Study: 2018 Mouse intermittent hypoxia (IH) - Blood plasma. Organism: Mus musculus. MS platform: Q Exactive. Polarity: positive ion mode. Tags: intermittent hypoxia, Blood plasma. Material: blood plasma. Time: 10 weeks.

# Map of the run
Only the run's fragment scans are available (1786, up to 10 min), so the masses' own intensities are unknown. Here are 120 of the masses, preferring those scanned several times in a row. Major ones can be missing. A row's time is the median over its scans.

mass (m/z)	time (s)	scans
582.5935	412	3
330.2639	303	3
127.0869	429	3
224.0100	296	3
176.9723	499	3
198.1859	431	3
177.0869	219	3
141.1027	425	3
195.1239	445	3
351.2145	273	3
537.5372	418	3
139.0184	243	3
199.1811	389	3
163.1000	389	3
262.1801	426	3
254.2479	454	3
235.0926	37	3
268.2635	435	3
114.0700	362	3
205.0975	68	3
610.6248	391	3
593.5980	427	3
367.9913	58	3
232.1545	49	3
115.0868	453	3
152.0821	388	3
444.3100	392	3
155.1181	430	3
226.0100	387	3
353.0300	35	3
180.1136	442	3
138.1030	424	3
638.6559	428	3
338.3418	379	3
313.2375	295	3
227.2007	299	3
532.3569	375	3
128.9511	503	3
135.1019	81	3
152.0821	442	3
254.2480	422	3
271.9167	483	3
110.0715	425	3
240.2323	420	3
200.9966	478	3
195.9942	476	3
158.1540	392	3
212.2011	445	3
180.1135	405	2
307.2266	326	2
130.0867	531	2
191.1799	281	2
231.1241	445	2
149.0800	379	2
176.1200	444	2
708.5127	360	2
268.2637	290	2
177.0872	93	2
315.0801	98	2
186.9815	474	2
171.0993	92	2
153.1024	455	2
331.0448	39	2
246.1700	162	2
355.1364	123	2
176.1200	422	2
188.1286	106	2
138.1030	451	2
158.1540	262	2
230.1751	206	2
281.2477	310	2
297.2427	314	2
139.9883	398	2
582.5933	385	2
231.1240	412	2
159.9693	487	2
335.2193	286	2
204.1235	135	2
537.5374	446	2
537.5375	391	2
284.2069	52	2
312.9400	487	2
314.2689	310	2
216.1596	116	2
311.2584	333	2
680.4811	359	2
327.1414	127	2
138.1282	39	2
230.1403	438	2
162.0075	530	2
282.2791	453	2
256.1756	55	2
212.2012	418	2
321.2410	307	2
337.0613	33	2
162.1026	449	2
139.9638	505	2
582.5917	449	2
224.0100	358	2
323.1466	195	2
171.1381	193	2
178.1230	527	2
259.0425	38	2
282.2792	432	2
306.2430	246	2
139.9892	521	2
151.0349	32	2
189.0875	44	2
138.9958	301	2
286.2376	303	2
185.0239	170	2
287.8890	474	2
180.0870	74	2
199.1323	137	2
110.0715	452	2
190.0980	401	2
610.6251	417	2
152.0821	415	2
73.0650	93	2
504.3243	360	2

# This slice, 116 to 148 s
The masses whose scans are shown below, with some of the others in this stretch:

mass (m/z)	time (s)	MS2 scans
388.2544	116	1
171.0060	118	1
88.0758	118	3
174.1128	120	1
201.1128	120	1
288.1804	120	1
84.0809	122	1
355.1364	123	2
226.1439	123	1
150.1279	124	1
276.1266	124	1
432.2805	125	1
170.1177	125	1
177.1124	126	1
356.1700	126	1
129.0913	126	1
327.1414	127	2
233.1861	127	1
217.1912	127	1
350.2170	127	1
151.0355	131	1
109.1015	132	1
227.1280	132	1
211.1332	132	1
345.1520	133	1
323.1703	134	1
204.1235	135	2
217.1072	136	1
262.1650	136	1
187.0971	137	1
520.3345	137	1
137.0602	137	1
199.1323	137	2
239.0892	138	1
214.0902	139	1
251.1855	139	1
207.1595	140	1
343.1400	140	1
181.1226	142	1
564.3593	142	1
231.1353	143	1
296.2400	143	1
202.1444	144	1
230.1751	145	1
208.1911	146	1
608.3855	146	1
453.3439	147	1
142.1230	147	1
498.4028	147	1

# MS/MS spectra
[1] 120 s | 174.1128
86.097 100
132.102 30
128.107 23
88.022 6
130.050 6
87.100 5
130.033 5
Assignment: C8H15NO3, seen as [M+H]+. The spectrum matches N-acetyl-l-leucine, CC(=O)NC(CC(C)C)C(=O)O (MSI level 2). The isomer N-Acetyl-D-allo-isoleucine (CCC(C)C(N=C(C)O)C(=O)O) fits about as well. (Organic acids and derivatives > Carboxylic acids and derivatives).
Annotated peaks:
  m/z 86.097 C5H12N+
  m/z 128.107 C7H14NO+
  m/z 132.102 C6H14NO2+

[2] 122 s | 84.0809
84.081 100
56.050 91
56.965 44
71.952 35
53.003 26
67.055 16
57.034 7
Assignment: Composition C5H10N+; not identified further. Estimated probability 0.99.
Annotated peaks:
  m/z 56.050 C3H6N+
  m/z 67.055 C5H7+
  m/z 84.081 precursor
Chance of each structure for C5H11NO [M+H-H2O]+:
  N-Butylformamide, CCCCNC=O, p=9%
  Pentanamide, CCCCC(N)=O, p=5%
  N-Isobutylformamide, CC(C)CNC=O, p=3%
  Diethylformamide, CCN(C=O)CC, p=3%
  not listed, p=80%

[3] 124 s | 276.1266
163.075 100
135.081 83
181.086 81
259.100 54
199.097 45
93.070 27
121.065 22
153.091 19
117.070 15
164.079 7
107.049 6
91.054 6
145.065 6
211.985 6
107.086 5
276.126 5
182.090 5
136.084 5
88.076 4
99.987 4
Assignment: Composition C12H22NO4S+; not identified further. Estimated probability 0.99.
Annotated peaks:
  m/z 91.054 C7H7+
  m/z 93.070 C7H9+
  m/z 107.049 C7H7O+
  m/z 107.086 C8H11+
  m/z 117.070 C9H9+
  m/z 121.065 C8H9O+
  m/z 135.081 C9H11O+
  m/z 145.065 C10H9O+
  m/z 153.091 C9H13O2+
  m/z 163.075 C10H11O2+
  m/z 181.086 C10H13O3+
  m/z 199.097 C10H15O4+
  m/z 259.100 C12H19O4S+
  m/z 276.126 precursor

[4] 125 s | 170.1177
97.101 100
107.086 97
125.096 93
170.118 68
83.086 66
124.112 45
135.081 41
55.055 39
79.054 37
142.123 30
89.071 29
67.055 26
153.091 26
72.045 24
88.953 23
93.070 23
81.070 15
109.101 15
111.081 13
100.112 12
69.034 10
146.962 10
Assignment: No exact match. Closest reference: Azelaic acid, O=C(O)CCCCCCCC(=O)O ([M+H-H2O]+ 171.1016), shifted by -0.9840 (+HN -O). Ion formula C9H16NO2+. Reads as O replaced by NH (such as acid to amide). Treat the relationship as a lead only.
Annotated peaks:
  m/z 55.055 C4H7+
  m/z 67.055 C5H7+
  m/z 69.034 C4H5O+
  m/z 72.045 C3H6NO+
  m/z 79.054 C6H7+
  m/z 81.070 C6H9+
  m/z 83.086 C6H11+
  m/z 93.070 C7H9+
  m/z 97.101 C7H13+
  m/z 100.112 C6H14N+
  m/z 107.086 C8H11+
  m/z 111.081 C7H11O+
  m/z 124.112 C8H14N+
  m/z 125.096 C8H13O+
  m/z 135.081 C9H11O+
  m/z 153.091 C9H13O2+
  m/z 170.118 precursor

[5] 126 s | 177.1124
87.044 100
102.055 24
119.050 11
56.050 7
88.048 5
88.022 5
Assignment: Likely formula C8H16O4 ([M+H]+, ion C8H17O4+). Estimated probability 0.92.
Annotated peaks:
  m/z 87.044 C4H7O2+
Chance of each structure for C8H16O4 [M+H]+:
  2-(2-ethoxyethoxy)ethyl acetate, CCOCCOCCOC(C)=O, p=14%
  not listed, p=86%

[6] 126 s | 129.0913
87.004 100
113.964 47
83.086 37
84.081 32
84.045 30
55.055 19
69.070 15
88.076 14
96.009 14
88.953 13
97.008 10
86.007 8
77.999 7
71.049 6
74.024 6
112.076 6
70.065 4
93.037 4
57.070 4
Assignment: Mass differences fit CH2O2 to 83.086, C2H4O2 to 69.070. Small ions: 88.076 C4H10NO+, 84.081 C5H10N+, 84.045 C4H6NO+, 83.086 C6H11+, 71.049 C4H7O+, 69.070 C5H9+, 55.055 C4H7+.

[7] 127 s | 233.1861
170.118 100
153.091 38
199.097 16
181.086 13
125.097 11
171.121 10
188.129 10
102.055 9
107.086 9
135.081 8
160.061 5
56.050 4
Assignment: Composition C11H25N2O3+; not identified further. Another ion of the same compound would help confirm this. Estimated probability 0.91.
Annotated peaks:
  m/z 56.050 C3H6N+
  m/z 102.055 C4H8NO2+
  m/z 107.086 C8H11+
  m/z 125.097 C8H13O+
  m/z 170.118 C9H16NO2+
  m/z 188.129 C9H18NO3+

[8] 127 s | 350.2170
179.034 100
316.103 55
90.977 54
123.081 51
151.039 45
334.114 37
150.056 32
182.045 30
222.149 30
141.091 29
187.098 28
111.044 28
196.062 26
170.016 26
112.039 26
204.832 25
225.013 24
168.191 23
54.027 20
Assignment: Small ions: 141.091 C8H13O2+, 123.081 C8H11O+, 112.039 C5H6NO2+, 111.044 C6H7O2+.

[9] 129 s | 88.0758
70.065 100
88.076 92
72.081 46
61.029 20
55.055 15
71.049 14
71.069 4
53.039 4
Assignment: Likely formula C4H9NO ([M+H]+, ion C4H10NO+). Estimated probability 0.94.
Annotated peaks:
  m/z 53.039 C4H5+
  m/z 70.065 C4H8N+
  m/z 71.049 C4H7O+
  m/z 88.076 precursor
Chance of each structure for C4H9NO [M+H]+:
  Isobutyramide, CC(C)C(N)=O, p=39%
  3-aminobutan-2-one, CC(=O)C(C)N, p=5%
  not listed, p=56%

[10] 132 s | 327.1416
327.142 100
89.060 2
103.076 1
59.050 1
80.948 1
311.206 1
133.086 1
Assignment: Likely formula C14H24O7 ([M+Na]+, ion C14H24NaO7+). Another ion of the same compound would help confirm this. Estimated probability 0.92.
Annotated peaks:
  m/z 59.050 C3H7O+
  m/z 89.060 C4H9O2+
  m/z 103.076 C5H11O2+
  m/z 133.086 C6H13O3+
  m/z 327.142 precursor

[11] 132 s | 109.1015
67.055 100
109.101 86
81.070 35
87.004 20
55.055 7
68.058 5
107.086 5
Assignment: Composition C8H13+; not identified further. Estimated probability 1.00.
Annotated peaks:
  m/z 55.055 C4H7+
  m/z 67.055 C5H7+
  m/z 81.070 C6H9+
  m/z 109.101 precursor

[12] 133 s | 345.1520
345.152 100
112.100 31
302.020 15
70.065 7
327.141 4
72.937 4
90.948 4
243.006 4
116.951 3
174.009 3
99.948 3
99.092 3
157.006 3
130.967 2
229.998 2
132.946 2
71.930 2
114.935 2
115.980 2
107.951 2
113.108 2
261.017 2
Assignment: Mass differences fit H2O to 327.141. Small ions: 113.108 C6H13N2+, 99.092 C5H11N2+, 70.065 C4H8N+.

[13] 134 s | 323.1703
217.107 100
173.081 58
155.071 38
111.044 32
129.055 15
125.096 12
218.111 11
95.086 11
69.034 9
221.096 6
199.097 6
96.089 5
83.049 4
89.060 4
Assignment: Composition C14H27O8+; not identified further. Estimated probability 0.98. Likely class: Fatty Acyls.
Annotated peaks:
  m/z 69.034 C4H5O+
  m/z 83.049 C5H7O+
  m/z 89.060 C4H9O2+
  m/z 95.086 C7H11+
  m/z 111.044 C6H7O2+
  m/z 125.096 C8H13O+
  m/z 129.055 C6H9O3+
  m/z 155.071 C8H11O3+
  m/z 173.081 C8H13O4+
  m/z 217.107 C10H17O5+

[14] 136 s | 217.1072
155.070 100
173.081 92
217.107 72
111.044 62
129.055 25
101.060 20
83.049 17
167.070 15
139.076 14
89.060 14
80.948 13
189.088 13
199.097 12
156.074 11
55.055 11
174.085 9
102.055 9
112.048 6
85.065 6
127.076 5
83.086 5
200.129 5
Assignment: Composition C10H17O5+; not identified further. Estimated probability 0.99.
Annotated peaks:
  m/z 55.055 C4H7+
  m/z 83.049 C5H7O+
  m/z 83.086 C6H11+
  m/z 85.065 C5H9O+
  m/z 89.060 C4H9O2+
  m/z 101.060 C5H9O2+
  m/z 111.044 C6H7O2+
  m/z 127.076 C7H11O2+
  m/z 129.055 C6H9O3+
  m/z 139.076 C8H11O2+
  m/z 155.070 C8H11O3+
  m/z 167.070 C9H11O3+
  m/z 173.081 C8H13O4+
  m/z 199.097 C10H15O4+
  m/z 217.107 precursor

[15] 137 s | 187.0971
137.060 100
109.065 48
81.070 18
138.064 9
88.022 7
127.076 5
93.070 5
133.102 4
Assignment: Likely formula C9H14O4 ([M+H]+, ion C9H15O4+). Estimated probability 0.95.
Annotated peaks:
  m/z 81.070 C6H9+
  m/z 93.070 C7H9+
  m/z 109.065 C7H9O+
  m/z 127.076 C7H11O2+
  m/z 137.060 C8H9O2+

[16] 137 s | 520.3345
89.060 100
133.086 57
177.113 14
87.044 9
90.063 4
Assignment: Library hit: undecaethylene glycol; C22H46O12; [M+NH4]+; OCCOCCOCCOCCOCCOCCOCCOCCOCCOCCOCCO. (Organooxygen compounds).
Annotated peaks:
  m/z 87.044 C4H7O2+
  m/z 89.060 C4H9O2+
  m/z 133.086 C6H13O3+
  m/z 177.113 C8H17O4+

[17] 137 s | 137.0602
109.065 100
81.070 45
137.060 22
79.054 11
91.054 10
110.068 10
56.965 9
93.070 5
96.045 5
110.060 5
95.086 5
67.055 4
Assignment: Composition C8H9O2+; not identified further. Estimated probability 1.00.
Annotated peaks:
  m/z 67.055 C5H7+
  m/z 79.054 C6H7+
  m/z 81.070 C6H9+
  m/z 91.054 C7H7+
  m/z 93.070 C7H9+
  m/z 109.065 C7H9O+
  m/z 137.060 precursor

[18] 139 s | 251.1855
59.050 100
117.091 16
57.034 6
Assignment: Composition C12H27O5+; not identified further. Estimated probability 1.00. Likely class: Organooxygen compounds.
Annotated peaks:
  m/z 57.034 C3H5O+
  m/z 59.050 C3H7O+
  m/z 117.091 C6H13O2+

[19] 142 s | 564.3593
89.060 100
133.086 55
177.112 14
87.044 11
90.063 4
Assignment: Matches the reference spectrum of dodecaethylene glycol. Formula C24H50O13, ion [M+NH4]+, structure OCCOCCOCCOCCOCCOCCOCCOCCOCCOCCOCCOCCO. Compound class: Organic oxygen compounds / Organooxygen compounds.
Annotated peaks:
  m/z 87.044 C4H7O2+
  m/z 89.060 C4H9O2+
  m/z 133.086 C6H13O3+
  m/z 177.112 C8H17O4+

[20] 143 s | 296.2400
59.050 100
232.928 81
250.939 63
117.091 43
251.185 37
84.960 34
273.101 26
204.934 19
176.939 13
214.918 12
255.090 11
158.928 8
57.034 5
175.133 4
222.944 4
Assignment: Small ions: 59.050 C3H7O+.

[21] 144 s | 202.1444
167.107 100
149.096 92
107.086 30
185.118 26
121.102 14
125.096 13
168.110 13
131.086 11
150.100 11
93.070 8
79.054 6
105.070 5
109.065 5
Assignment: Level 3: related to the [M+NH4]+ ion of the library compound, CC(C)(O)C1CC=C(CCO)C(O)C1, with -CH4 (-16.0313 Da). So [M+NH4]+ of C10H16O3. The formula is firmer than the structure.
Annotated peaks:
  m/z 79.054 C6H7+
  m/z 93.070 C7H9+
  m/z 105.070 C8H9+
  m/z 107.086 C8H11+
  m/z 109.065 C7H9O+
  m/z 121.102 C9H13+
  m/z 125.096 C8H13O+
  m/z 131.086 C10H11+
  m/z 149.096 C10H13O+
  m/z 167.107 C10H15O2+

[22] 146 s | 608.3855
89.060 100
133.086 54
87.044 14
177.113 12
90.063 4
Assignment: Tentative: HO-PEG13-OH (C26H54O14, [M+NH4]+), OCCOCCOCCOCCOCCOCCOCCOCCOCCOCCOCCOCCOCCO, or a close isomer.
Annotated peaks:
  m/z 87.044 C4H7O2+
  m/z 89.060 C4H9O2+
  m/z 133.086 C6H13O3+
  m/z 177.113 C8H17O4+

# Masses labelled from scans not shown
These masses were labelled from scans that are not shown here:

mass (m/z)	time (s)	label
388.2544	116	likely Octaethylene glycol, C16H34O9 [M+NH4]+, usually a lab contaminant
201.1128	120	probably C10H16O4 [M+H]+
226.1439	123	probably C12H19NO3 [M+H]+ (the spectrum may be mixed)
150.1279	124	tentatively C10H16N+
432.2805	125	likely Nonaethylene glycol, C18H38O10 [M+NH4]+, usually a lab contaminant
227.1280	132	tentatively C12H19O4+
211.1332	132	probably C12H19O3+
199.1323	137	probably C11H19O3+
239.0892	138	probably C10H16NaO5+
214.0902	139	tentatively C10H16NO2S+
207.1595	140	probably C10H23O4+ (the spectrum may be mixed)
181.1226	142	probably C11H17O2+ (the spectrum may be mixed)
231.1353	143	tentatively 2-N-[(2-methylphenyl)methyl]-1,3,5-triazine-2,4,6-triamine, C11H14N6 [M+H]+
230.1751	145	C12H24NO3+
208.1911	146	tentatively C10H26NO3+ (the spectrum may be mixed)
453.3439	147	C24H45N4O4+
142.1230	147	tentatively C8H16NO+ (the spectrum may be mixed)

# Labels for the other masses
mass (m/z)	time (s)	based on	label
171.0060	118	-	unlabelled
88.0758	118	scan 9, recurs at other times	probably C4H9NO [M+H]+ (perhaps background, or a peak's tail)
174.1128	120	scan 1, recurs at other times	putatively N-acetyl-l-leucine or an isomer, C8H15NO3 [M+H]+ (perhaps background, or a peak's tail)
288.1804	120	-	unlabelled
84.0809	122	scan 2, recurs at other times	C5H10N+ (perhaps background, or a peak's tail)
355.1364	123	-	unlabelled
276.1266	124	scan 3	C12H22NO4S+
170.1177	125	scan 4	C9H16NO2+
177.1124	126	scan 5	probably C8H16O4 [M+H]+
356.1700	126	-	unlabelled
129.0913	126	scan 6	unlabelled
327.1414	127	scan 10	probably C14H24O7 [M+Na]+
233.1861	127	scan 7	probably C11H25N2O3+
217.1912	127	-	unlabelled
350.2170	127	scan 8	unlabelled
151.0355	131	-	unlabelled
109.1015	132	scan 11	C8H13+
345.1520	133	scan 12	unlabelled
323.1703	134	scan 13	C14H27O8+
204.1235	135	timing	probably [M+NH4]+ of the molecule that gives 187.0971 (C9H14O4)
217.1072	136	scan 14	C10H17O5+
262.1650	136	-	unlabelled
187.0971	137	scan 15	probably C9H14O4 [M+H]+
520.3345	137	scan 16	putatively undecaethylene glycol, C22H46O12 [M+NH4]+, usually a lab contaminant
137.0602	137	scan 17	C8H9O2+
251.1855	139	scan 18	C12H27O5+
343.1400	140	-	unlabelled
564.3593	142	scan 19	putatively dodecaethylene glycol, C24H50O13 [M+NH4]+, usually a lab contaminant
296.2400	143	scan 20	unlabelled
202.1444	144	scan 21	probably C10H16O3 [M+NH4]+
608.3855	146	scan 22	tentatively HO-PEG13-OH or an isomer, C26H54O14 [M+NH4]+, usually a lab contaminant
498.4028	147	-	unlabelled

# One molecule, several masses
- At 137 s, 2 masses probably come from one molecule, C9H14O4: 187.0971 [M+H]+ and 204.1235 [M+NH4]+.